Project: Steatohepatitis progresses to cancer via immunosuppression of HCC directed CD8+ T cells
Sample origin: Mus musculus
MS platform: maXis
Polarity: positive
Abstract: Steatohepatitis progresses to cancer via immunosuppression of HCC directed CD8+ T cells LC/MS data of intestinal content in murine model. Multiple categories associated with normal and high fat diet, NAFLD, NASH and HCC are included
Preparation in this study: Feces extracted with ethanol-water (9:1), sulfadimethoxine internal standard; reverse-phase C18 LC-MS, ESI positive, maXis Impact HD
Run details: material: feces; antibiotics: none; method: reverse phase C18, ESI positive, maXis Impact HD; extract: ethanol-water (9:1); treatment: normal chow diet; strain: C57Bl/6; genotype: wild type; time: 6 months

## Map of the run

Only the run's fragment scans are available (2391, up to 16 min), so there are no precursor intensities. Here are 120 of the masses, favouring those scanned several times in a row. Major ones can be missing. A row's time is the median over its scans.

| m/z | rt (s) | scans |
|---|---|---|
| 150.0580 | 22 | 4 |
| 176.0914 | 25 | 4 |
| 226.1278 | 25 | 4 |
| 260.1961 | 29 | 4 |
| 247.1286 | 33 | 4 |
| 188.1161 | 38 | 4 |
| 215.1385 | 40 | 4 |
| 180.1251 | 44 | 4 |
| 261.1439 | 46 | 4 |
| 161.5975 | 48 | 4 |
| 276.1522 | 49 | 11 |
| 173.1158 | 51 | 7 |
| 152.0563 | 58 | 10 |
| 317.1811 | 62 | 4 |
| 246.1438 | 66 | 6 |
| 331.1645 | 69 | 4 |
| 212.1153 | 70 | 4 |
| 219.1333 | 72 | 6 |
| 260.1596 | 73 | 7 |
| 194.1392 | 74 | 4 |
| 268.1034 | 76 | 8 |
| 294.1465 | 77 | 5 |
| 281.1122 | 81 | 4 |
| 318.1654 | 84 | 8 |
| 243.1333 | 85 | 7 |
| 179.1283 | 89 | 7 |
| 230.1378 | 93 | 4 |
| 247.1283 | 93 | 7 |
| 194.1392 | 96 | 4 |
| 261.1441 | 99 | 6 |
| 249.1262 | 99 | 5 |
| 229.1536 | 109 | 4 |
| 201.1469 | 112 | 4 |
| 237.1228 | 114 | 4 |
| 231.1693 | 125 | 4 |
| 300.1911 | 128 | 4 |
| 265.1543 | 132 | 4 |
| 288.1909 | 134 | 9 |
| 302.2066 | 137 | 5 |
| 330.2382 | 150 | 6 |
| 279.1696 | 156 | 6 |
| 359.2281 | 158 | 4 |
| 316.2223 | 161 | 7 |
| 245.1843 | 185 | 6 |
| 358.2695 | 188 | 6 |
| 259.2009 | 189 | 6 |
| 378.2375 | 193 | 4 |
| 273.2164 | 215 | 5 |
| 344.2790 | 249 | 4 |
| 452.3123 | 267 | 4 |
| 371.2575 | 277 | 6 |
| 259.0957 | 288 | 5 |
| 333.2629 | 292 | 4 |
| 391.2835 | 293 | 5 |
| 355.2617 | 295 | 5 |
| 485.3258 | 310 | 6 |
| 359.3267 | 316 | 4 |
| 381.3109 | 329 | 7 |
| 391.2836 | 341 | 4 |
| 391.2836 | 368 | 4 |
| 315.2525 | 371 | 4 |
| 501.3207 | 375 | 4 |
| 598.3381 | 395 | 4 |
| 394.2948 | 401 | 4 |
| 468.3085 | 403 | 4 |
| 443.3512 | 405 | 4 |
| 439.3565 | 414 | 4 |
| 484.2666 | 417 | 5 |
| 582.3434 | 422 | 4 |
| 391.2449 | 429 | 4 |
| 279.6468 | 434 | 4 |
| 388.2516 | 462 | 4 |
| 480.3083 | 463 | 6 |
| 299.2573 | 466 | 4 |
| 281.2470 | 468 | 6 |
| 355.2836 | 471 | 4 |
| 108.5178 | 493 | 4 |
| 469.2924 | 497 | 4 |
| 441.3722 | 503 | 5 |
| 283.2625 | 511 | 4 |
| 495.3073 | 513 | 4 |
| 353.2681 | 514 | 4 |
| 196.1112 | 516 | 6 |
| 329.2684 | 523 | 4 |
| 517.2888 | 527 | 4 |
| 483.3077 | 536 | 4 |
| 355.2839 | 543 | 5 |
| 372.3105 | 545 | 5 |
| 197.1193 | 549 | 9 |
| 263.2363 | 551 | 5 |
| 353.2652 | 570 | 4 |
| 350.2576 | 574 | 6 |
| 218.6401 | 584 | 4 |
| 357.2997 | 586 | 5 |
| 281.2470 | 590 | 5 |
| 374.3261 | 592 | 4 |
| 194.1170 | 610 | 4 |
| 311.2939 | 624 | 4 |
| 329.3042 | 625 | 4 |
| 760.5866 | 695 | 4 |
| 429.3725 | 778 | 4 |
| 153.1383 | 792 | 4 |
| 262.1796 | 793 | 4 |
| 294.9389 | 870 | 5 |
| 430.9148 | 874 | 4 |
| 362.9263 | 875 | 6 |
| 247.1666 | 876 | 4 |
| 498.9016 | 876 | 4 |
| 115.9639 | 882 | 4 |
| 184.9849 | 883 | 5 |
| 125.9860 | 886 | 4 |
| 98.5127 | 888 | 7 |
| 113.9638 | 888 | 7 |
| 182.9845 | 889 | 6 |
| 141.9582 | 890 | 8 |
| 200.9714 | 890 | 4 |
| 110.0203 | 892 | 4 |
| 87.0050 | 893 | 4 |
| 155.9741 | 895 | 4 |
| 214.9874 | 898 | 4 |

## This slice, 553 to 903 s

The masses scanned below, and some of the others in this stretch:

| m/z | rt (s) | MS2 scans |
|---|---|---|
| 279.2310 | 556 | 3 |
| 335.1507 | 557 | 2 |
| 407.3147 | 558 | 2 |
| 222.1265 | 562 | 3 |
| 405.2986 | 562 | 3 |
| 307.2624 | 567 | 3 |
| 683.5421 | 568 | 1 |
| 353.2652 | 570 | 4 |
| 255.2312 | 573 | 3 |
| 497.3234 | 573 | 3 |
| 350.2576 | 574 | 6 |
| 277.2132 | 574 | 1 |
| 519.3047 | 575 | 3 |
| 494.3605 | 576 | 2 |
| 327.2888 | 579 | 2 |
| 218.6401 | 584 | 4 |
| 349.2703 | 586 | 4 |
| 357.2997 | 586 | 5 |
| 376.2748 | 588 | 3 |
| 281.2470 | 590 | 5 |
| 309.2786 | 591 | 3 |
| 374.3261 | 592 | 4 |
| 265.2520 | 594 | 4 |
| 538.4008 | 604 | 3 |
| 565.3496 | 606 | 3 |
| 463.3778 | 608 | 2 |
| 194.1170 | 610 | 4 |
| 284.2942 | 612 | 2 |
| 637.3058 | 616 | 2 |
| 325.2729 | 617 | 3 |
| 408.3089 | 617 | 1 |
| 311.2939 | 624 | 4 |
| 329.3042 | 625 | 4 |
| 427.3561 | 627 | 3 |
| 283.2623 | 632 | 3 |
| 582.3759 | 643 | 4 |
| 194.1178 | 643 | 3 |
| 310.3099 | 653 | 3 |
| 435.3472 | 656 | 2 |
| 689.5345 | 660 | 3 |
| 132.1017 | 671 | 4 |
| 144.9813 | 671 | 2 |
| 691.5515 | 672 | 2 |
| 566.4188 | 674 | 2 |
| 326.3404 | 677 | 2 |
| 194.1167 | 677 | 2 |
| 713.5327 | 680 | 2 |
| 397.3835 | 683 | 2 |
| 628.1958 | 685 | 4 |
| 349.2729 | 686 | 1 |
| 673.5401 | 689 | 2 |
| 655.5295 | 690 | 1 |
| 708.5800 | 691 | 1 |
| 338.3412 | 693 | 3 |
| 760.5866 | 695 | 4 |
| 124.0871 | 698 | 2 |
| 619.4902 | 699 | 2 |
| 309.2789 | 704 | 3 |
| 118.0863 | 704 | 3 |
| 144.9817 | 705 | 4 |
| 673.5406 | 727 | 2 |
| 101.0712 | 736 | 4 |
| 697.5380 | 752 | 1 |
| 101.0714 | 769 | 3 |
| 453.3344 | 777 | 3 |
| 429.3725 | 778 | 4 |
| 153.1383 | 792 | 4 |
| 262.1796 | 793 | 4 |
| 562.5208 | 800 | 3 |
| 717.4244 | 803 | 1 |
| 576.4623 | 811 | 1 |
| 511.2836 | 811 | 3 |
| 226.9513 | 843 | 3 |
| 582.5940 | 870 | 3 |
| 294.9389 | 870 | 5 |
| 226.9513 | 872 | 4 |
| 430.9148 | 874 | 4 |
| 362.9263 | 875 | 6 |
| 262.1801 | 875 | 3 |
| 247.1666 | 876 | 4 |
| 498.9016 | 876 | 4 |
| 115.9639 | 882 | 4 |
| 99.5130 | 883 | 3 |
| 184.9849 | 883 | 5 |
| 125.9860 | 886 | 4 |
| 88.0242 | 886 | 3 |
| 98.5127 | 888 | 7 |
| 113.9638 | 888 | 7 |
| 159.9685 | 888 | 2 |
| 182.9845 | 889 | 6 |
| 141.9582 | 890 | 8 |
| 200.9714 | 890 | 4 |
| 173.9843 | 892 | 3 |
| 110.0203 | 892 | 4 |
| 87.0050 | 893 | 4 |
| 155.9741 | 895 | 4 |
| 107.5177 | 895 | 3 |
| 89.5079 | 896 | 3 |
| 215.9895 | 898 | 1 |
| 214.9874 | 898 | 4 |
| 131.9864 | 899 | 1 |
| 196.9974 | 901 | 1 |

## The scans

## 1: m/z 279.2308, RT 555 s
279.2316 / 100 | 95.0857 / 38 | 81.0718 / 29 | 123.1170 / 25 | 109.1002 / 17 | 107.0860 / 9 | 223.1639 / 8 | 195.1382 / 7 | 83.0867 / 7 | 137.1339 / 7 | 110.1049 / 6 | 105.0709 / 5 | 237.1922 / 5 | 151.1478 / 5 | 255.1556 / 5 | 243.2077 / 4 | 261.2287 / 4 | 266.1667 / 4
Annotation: Composition C18H31O2+; not identified further. (p = 1.00).
Peaks: 95.0857: C7H11+; 107.0860: C8H11+; 109.1002: C8H13+; 123.1170: C9H15+; 151.1478: C11H19+; 195.1382: C12H19O2+ (loss of C6H12); 279.2316: precursor

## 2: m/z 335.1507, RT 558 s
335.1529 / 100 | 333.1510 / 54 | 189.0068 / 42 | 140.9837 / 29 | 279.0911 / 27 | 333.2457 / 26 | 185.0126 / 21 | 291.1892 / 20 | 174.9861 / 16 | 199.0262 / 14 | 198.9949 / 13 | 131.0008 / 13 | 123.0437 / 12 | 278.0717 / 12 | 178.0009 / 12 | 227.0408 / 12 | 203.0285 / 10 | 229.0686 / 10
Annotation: Unassigned.

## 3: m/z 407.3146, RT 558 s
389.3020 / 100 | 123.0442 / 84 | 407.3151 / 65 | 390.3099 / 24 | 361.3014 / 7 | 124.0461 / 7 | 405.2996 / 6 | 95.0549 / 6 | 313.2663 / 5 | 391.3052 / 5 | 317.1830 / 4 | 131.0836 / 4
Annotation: C25H43O4+; most likely C25H42O4 as [M+H]+. No structure assigned. (p = 0.95).
Chance of each structure for C25H42O4 [M+H]+: O=C(O)CCCCCCCCCCCCCCCCCCc1cc(O)cc(O)c1 (in silico) (10%); none of these (90%)
Peaks: 123.0442: C7H7O2+; 389.3020: C25H41O3+ (loss of H2O); 390.3099: C25H42O3+•; 407.3151: precursor

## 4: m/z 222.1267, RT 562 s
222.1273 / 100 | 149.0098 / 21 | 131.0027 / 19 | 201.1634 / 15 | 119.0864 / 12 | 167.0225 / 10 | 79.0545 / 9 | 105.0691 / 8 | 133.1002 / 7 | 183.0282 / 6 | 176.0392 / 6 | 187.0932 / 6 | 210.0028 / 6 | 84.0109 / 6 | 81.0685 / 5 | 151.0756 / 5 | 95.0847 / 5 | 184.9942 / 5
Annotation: By mass alone: 79.0545 C6H7+.

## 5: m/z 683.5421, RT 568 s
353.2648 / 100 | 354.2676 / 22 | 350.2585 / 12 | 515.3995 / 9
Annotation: Composition C38H76NaO8+; not identified further. (p = 0.99).
Peaks: 353.2648: C19H38NaO4+

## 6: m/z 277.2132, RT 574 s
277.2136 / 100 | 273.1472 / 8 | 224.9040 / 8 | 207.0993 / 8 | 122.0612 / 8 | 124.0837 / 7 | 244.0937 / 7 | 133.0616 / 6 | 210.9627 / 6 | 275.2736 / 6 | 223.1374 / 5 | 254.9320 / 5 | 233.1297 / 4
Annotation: Composition C16H30NaO2+; not identified further. Another ion of the same compound would help confirm this.

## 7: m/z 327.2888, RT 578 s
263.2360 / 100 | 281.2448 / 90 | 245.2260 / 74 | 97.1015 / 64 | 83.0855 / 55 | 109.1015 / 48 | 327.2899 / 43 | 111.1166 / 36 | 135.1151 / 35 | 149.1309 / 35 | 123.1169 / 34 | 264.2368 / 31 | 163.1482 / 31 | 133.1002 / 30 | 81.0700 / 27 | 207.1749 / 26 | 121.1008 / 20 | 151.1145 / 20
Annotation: Composition C20H39O3+; not identified further. (p = 0.94). Likely class: Fatty Acyls.
Peaks: 81.0700: C6H9+; 83.0855: C6H11+; 97.1015: C7H13+; 109.1015: C8H13+; 111.1166: C8H15+; 121.1008: C9H13+; 123.1169: C9H15+; 133.1002: C10H13+; 163.1482: C12H19+; 245.2260: C18H29+; 263.2360: C18H31O+; 327.2899: precursor

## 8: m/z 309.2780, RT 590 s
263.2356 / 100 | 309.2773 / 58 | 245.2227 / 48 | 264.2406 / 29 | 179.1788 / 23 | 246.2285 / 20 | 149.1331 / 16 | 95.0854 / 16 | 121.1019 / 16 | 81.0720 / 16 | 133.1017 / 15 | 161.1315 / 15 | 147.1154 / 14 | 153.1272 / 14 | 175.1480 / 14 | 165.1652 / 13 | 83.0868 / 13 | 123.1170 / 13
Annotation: C20H37O2+; most likely C20H36O2 as [M+H]+. No structure assigned. (p = 0.95). Likely class: Fatty Acyls.
Peaks: 95.0854: C7H11+; 121.1019: C9H13+; 123.1170: C9H15+; 133.1017: C10H13+; 149.1331: C11H17+; 153.1272: C10H17O+; 161.1315: C12H17+; 179.1788: C13H23+; 263.2356: C18H31O+ (loss of C2H6O); 309.2773: precursor

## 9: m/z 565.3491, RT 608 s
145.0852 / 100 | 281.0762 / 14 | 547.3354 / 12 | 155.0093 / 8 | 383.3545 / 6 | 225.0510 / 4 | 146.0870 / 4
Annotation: C28H54O9P+; most likely C28H53O9P as [M+H]+. No structure assigned. (p = 0.94). Likely class: Glycerophospholipids.
Peaks: 145.0852: C7H13O3+; 155.0093: C3H8O5P+; 225.0510: C7H14O6P+; 547.3354: C28H52O8P+ (loss of H2O)

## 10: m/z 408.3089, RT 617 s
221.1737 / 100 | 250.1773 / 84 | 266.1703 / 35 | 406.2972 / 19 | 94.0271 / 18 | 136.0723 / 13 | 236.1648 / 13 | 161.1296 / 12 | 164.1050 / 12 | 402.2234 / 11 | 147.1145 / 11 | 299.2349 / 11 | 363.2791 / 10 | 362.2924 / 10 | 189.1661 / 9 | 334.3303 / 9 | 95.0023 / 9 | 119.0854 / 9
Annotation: By mass alone: 119.0854 C9H11+.

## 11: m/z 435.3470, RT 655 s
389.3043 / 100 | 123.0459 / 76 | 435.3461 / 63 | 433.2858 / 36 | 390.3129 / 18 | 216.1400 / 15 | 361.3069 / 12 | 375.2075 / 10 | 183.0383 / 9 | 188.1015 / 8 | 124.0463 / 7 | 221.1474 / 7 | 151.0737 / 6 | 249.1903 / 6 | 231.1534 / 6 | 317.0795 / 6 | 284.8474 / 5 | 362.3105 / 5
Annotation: Tentative composition C27H47O4+.

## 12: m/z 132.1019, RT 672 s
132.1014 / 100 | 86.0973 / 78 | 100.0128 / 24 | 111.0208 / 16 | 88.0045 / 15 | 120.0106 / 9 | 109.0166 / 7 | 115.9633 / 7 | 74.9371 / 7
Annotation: C6H14NO2+; most likely C6H13NO2 as [M+H]+. No structure assigned. (p = 0.90). Likely class: Carboxylic acids and derivatives.
Chance of each structure for C6H13NO2 [M+H]+: Leucine, CC(C)CC(N)C(=O)O (11%); Isoleucine, CCC(C)C(N)C(=O)O (4%); none of these (85%)
Peaks: 86.0973: C5H12N+ (loss of CH2O2); 132.1014: precursor

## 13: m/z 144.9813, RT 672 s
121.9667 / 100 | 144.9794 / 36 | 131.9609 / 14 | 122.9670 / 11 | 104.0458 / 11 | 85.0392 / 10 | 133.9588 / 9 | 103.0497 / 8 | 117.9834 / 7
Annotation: Likely inorganic or metal-containing ion. (p = 0.80)

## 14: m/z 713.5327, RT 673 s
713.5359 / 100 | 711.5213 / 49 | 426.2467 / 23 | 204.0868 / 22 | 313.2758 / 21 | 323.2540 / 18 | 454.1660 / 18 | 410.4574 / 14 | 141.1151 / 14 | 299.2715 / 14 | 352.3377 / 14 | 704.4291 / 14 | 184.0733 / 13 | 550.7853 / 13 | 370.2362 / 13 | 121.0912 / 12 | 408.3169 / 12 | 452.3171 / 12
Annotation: Unassigned.

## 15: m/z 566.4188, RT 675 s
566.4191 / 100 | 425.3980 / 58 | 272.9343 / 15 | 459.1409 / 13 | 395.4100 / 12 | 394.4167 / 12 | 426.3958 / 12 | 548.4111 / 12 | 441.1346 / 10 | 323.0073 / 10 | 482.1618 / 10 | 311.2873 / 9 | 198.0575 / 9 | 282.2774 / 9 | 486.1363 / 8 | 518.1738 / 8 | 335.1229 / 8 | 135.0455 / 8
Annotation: Tentative composition C29H61NO7P+. This scan alone may not settle the call.

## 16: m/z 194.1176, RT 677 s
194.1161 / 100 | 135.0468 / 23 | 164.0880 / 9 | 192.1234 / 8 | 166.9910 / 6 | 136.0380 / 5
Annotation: Tentative composition C11H16NO2+.

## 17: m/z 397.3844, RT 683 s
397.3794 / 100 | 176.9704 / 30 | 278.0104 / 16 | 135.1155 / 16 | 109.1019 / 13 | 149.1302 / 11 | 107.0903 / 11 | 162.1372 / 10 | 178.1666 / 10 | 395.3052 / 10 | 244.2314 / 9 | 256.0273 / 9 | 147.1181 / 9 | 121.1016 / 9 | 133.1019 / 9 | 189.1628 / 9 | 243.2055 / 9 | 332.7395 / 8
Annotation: Tentative composition C29H49+. This scan alone may not settle the call.

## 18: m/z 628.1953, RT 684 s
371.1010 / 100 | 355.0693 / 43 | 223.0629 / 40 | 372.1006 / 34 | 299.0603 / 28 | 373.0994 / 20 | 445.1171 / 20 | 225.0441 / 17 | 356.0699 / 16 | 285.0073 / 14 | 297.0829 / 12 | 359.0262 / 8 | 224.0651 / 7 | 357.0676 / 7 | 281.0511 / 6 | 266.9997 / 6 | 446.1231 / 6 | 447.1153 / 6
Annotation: Likely siloxane background ion. (p = 0.95)

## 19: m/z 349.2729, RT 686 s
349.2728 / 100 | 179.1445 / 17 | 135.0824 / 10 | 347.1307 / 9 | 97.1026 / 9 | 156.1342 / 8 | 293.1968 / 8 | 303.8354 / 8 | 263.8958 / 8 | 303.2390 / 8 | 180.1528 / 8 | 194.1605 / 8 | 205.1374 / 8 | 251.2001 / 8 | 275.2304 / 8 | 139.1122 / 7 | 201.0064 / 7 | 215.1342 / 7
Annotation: Composition C22H37O3+; not identified further.

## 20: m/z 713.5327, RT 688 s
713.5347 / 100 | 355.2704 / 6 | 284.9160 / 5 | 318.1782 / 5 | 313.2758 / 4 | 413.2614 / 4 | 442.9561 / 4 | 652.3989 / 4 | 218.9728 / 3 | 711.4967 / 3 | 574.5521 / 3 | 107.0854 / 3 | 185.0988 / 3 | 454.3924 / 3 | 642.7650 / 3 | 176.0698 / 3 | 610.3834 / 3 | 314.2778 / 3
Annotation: Tentative composition C42H74NaO7+. Another ion of the same compound would help confirm this.

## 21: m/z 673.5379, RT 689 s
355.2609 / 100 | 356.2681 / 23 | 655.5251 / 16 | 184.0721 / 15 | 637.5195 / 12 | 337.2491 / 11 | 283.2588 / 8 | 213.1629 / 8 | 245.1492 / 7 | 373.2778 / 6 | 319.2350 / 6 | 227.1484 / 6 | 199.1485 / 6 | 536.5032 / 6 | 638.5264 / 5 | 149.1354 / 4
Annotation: [M+H]+ of C42H72O6; probably CCCCCCCCC=CCCCCCCCC(=O)OC1CCC2(C)C(C1)CC(O)C1C2CC(O)C2(C)C(C(C)CCC(=O)O)CCC12 or a near isomer. (p = 0.75).
Chance of each structure for C42H72O6 [M+H]+: CCCCCCCCC=CCCCCCCCC(=O)OC1CCC2(C)C(C1)CC(O)C1C2CC(O)C2(C)C(C(C)CCC(=O)O)CCC12 (35%); none of these (65%)
Peaks: 199.1485: C15H19+; 213.1629: C16H21+; 355.2609: C24H35O2+; 356.2681: C24H36O2+•; 637.5195: C42H69O4+ (loss of 2 H2O); 655.5251: C42H71O5+ (loss of H2O)

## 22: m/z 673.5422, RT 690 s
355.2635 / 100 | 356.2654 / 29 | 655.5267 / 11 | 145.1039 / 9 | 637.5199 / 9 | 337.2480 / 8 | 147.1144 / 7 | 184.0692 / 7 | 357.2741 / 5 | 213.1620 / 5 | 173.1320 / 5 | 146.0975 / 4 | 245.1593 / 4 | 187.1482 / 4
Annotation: Tentatively CCCCCCCCC=CCCCCCCCC(=O)OC1CCC2(C)C(C1)CC(O)C1C2CC(O)C2(C)C(C(C)CCC(=O)O)CCC12 or a related isomer (C42H72O6, [M+H]+). (p = 0.69). Likely class: Steroids and steroid derivatives. This scan alone may not settle the call.
Chance of each structure for C42H72O6 [M+H]+: CCCCCCCCC=CCCCCCCCC(=O)OC1CCC2(C)C(C1)CC(O)C1C2CC(O)C2(C)C(C(C)CCC(=O)O)CCC12 (32%); none of these (68%)
Peaks: 173.1320: C13H17+; 187.1482: C14H19+; 355.2635: C24H35O2+; 637.5199: C42H69O4+ (loss of 2 H2O); 655.5267: C42H71O5+ (loss of H2O)

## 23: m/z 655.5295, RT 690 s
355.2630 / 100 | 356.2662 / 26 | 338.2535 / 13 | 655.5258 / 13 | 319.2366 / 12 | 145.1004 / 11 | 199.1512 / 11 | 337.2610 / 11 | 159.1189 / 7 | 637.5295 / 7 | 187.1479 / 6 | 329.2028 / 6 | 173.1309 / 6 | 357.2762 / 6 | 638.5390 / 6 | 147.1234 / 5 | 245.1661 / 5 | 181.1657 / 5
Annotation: Elutes with scan 21, and together they fit one molecule, C42H72O6, as [M+H]+ there and [M+H-H2O]+ here. From this scan alone: [M+H]+ of C42H70O5; probably CCCCCC=CCC=CCCCCCCCC(=O)OC1CCC2(C)C(CCC3C2CC(O)C2(C)C(C(C)CCC(=O)O)CCC32)C1 or a near isomer. (p = 0.75).
Chance of each structure for C42H70O5 [M+H]+: CCCCCC=CCC=CCCCCCCCC(=O)OC1CCC2(C)C(CCC3C2CC(O)C2(C)C(C(C)CCC(=O)O)CCC32)C1 (22%); none of these (78%)
Peaks: 145.1004: C11H13+; 187.1479: C14H19+; 355.2630: C24H35O2+; 357.2762: C24H37O2+; 655.5258: precursor

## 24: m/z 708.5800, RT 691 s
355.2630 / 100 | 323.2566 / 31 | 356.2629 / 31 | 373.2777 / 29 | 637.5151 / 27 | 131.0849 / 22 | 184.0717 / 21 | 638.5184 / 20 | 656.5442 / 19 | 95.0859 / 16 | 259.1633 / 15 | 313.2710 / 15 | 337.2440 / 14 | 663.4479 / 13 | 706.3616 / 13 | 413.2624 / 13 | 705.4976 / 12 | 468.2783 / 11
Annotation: By mass alone: 131.0849 C10H11+, 95.0859 C7H11+.

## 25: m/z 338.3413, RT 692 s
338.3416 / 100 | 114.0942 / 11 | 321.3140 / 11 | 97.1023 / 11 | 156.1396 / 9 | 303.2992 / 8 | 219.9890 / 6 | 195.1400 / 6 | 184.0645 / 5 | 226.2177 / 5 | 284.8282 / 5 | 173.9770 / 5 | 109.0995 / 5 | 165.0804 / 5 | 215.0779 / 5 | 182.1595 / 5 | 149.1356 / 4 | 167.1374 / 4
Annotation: Tentative composition C22H44NO+.

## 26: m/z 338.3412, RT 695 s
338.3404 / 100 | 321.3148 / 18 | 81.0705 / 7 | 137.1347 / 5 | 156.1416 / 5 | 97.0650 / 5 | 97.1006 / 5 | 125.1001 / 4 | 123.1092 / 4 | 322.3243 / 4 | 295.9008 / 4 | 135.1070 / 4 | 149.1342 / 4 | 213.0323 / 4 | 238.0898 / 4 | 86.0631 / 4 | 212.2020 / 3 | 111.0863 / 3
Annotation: Likely the lipid FA 22:1 amide (C22H43NO, [M+H]+).

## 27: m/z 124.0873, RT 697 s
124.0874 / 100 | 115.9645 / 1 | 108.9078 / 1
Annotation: Composition C6H10N3+; not identified further. This scan alone may not settle the call.

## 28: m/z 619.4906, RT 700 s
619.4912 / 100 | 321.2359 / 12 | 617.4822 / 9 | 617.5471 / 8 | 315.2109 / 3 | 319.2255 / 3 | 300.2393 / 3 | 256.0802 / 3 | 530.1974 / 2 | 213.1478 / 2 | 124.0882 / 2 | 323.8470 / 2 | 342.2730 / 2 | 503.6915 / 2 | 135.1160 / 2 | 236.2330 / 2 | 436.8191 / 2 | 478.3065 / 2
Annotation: Tentative composition C38H67O6+. This scan alone may not settle the call.

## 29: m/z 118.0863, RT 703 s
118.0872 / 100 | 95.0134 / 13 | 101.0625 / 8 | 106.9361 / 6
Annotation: Composition C5H12NO2+; not identified further.

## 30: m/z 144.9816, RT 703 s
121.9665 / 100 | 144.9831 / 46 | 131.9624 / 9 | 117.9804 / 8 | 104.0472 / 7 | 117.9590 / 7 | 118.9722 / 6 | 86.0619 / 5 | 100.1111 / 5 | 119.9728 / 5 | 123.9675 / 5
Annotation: Likely inorganic or metal-containing ion. (p = 0.80)

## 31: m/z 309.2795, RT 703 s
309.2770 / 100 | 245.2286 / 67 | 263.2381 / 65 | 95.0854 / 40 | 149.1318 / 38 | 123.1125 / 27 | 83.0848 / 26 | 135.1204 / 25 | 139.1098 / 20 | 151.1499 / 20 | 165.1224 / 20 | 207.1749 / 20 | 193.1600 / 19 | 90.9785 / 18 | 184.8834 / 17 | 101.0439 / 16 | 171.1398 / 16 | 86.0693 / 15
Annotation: Tentative composition C20H37O2+.

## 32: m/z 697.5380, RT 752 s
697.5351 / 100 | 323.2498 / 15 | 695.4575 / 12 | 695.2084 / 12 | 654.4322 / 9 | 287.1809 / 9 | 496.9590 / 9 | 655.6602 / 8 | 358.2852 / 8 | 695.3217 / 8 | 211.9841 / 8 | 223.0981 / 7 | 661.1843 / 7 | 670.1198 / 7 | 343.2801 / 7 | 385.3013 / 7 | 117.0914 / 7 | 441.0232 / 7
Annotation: Tentative composition C42H74NaO6+. Another ion of the same compound would help confirm this.

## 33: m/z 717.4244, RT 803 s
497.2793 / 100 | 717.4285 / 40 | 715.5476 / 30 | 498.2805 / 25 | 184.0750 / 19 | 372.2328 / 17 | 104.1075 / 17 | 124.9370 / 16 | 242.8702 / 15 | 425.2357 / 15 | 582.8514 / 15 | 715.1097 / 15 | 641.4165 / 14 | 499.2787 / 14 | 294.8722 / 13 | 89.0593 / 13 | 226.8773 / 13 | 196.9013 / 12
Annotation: By mass alone: 104.1075 C5H14NO+, 89.0593 C4H9O2+. Possible markers: 104.1075 (choline).

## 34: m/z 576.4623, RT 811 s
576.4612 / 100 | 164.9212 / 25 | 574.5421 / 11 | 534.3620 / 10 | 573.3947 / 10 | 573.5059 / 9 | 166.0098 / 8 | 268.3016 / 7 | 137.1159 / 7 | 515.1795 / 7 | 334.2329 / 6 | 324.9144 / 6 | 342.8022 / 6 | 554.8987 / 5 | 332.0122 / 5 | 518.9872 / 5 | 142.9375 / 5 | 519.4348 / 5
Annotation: Tentative composition C33H63NNaO5+. Another ion of the same compound would help confirm this.

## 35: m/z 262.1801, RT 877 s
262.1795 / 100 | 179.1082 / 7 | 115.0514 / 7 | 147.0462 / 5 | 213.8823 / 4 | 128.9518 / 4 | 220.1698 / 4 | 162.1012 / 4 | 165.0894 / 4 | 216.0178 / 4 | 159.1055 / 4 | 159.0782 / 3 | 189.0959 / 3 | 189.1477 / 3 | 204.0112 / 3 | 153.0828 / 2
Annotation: C16H24NO2+; most likely C16H23NO2 as [M+H]+. No structure assigned.

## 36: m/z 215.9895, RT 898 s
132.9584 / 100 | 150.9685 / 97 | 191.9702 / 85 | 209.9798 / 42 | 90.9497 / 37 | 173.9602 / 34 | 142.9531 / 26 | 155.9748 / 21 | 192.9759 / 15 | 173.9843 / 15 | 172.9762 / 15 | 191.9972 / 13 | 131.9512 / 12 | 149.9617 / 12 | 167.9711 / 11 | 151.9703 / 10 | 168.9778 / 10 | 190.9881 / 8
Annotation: Likely inorganic or metal-containing ion. (p = 0.80)

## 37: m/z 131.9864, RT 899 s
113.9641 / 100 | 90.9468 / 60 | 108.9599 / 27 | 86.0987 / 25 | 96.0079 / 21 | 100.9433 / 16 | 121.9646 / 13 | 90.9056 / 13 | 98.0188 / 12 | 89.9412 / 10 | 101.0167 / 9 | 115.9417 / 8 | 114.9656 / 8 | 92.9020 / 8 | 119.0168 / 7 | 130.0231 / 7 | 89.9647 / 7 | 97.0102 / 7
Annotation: Mass differences fit CH5N to 100.9433. By mass alone: 96.0079 C4H2NO2+.

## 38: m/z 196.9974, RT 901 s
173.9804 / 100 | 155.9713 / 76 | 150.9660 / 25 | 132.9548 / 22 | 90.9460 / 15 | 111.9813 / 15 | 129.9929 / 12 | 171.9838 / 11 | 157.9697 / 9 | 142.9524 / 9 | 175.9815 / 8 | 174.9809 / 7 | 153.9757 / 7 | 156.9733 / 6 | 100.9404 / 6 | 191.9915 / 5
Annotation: Likely inorganic or metal-containing ion. (p = 0.80)

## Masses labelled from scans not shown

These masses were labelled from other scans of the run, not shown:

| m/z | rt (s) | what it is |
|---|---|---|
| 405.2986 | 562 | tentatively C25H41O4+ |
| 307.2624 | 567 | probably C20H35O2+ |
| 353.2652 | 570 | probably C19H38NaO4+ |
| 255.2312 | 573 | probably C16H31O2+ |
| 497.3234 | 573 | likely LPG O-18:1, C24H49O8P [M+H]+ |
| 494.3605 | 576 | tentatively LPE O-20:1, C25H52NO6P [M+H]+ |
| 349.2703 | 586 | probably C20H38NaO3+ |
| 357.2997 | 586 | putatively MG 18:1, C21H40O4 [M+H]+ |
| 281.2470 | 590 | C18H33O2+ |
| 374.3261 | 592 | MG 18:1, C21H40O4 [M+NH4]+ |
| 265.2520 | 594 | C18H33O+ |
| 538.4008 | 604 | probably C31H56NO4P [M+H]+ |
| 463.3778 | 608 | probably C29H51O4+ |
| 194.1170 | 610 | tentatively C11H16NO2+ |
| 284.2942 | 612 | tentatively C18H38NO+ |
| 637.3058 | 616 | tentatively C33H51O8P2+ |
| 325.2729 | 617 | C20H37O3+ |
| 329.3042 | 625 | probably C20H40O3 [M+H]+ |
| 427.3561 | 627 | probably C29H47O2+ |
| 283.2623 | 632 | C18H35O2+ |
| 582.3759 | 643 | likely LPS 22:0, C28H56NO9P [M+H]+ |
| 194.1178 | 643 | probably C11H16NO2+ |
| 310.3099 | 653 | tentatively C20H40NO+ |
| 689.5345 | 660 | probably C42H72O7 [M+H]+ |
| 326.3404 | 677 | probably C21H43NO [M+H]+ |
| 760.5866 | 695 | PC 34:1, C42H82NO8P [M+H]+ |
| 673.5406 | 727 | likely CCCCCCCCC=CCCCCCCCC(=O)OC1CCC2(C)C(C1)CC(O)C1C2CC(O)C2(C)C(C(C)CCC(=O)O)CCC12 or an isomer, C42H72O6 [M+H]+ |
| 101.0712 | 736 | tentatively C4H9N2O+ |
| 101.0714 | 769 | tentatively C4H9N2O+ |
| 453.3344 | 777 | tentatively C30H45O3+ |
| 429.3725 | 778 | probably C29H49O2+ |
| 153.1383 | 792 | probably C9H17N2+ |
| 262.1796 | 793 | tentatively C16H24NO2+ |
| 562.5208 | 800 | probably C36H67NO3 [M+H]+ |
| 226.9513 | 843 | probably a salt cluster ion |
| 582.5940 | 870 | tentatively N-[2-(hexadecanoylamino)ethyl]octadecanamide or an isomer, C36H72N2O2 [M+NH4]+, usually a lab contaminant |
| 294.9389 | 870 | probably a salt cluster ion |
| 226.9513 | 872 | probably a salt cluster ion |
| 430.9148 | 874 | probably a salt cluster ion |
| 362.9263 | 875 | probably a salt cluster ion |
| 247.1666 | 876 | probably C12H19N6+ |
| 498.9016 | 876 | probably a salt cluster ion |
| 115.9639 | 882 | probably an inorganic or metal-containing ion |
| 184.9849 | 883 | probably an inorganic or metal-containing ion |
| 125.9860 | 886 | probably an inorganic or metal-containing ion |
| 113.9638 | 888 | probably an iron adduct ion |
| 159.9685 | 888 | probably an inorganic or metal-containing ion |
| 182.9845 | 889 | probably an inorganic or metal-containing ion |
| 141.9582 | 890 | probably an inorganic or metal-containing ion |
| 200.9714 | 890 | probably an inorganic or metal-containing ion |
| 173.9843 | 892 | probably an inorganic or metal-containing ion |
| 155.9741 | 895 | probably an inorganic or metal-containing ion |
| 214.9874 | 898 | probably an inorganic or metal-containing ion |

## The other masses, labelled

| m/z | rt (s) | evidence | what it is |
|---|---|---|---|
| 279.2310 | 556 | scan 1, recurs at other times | C18H31O2+ (perhaps background, or a peak's tail) |
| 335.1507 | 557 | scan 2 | unassigned |
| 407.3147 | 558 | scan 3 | probably C25H42O4 [M+H]+ |
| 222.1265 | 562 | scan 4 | unassigned |
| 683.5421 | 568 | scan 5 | C38H76NaO8+ |
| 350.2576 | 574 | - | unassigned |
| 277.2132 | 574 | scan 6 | probably C16H30NaO2+ |
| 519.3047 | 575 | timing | probably [M+Na]+ of the molecule that gives 497.3234 (likely LPG O-18:1) |
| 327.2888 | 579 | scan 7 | C20H39O3+ |
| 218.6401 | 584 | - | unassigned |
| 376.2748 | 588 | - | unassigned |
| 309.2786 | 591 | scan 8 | probably C20H36O2 [M+H]+ |
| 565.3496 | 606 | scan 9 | probably C28H53O9P [M+H]+ |
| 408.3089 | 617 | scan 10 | unassigned |
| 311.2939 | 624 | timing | probably [M+H-H2O]+ of the molecule that gives 329.3042 (C20H40O3) |
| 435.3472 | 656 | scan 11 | tentatively C27H47O4+ |
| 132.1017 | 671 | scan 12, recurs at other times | probably C6H13NO2 [M+H]+ (perhaps background, or a peak's tail) |
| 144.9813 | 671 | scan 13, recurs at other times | probably an inorganic or metal-containing ion (perhaps background, or a peak's tail) |
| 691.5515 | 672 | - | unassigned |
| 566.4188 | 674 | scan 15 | tentatively C29H61NO7P+ |
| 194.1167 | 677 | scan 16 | tentatively C11H16NO2+ |
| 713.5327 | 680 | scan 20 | tentatively C42H74NaO7+ |
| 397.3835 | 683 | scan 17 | tentatively C29H49+ |
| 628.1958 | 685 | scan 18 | probably a siloxane background ion |
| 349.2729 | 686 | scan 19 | probably C22H37O3+ |
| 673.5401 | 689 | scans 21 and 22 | likely CCCCCCCCC=CCCCCCCCC(=O)OC1CCC2(C)C(C1)CC(O)C1C2CC(O)C2(C)C(C(C)CCC(=O)O)CCC12 or an isomer, C42H72O6 [M+H]+ |
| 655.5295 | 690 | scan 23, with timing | likely CCCCCC=CCC=CCCCCCCCC(=O)OC1CCC2(C)C(CCC3C2CC(O)C2(C)C(C(C)CCC(=O)O)CCC32)C1 or an isomer, C42H70O5 [M+H]+, though it may just be [M+H-H2O]+ of the molecule that gives 673.5401 (C42H72O6) |
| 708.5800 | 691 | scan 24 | unassigned |
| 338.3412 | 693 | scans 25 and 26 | likely FA 22:1 amide, C22H43NO [M+H]+, usually a lab contaminant |
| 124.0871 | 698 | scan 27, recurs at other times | probably C6H10N3+ (perhaps background, or a peak's tail) |
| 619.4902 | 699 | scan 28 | tentatively C38H67O6+ |
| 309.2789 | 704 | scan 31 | tentatively C20H37O2+ |
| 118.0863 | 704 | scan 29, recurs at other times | probably C5H12NO2+ (perhaps background, or a peak's tail) |
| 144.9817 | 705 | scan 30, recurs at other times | probably an inorganic or metal-containing ion (perhaps background, or a peak's tail) |
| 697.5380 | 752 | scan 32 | tentatively C42H74NaO6+ |
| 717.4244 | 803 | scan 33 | unassigned |
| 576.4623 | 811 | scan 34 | tentatively C33H63NNaO5+ |
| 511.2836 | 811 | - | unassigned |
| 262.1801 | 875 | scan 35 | probably C16H23NO2 [M+H]+ |
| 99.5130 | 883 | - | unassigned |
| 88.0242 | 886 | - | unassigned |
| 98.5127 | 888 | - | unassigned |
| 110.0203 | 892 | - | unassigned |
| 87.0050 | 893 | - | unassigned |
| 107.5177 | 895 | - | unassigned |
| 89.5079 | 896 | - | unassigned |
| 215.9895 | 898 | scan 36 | probably an inorganic or metal-containing ion |
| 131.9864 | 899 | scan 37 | unassigned |
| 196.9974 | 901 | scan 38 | probably an inorganic or metal-containing ion |

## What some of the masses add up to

- At 573 s, 2 masses probably come from one molecule, likely LPG O-18:1 (C24H49O8P): 497.3234 [M+H]+ and 519.3047 [M+Na]+.
- At 625 s, 2 masses probably come from one molecule, C20H40O3: 329.3042 [M+H]+ and 311.2939 [M+H-H2O]+.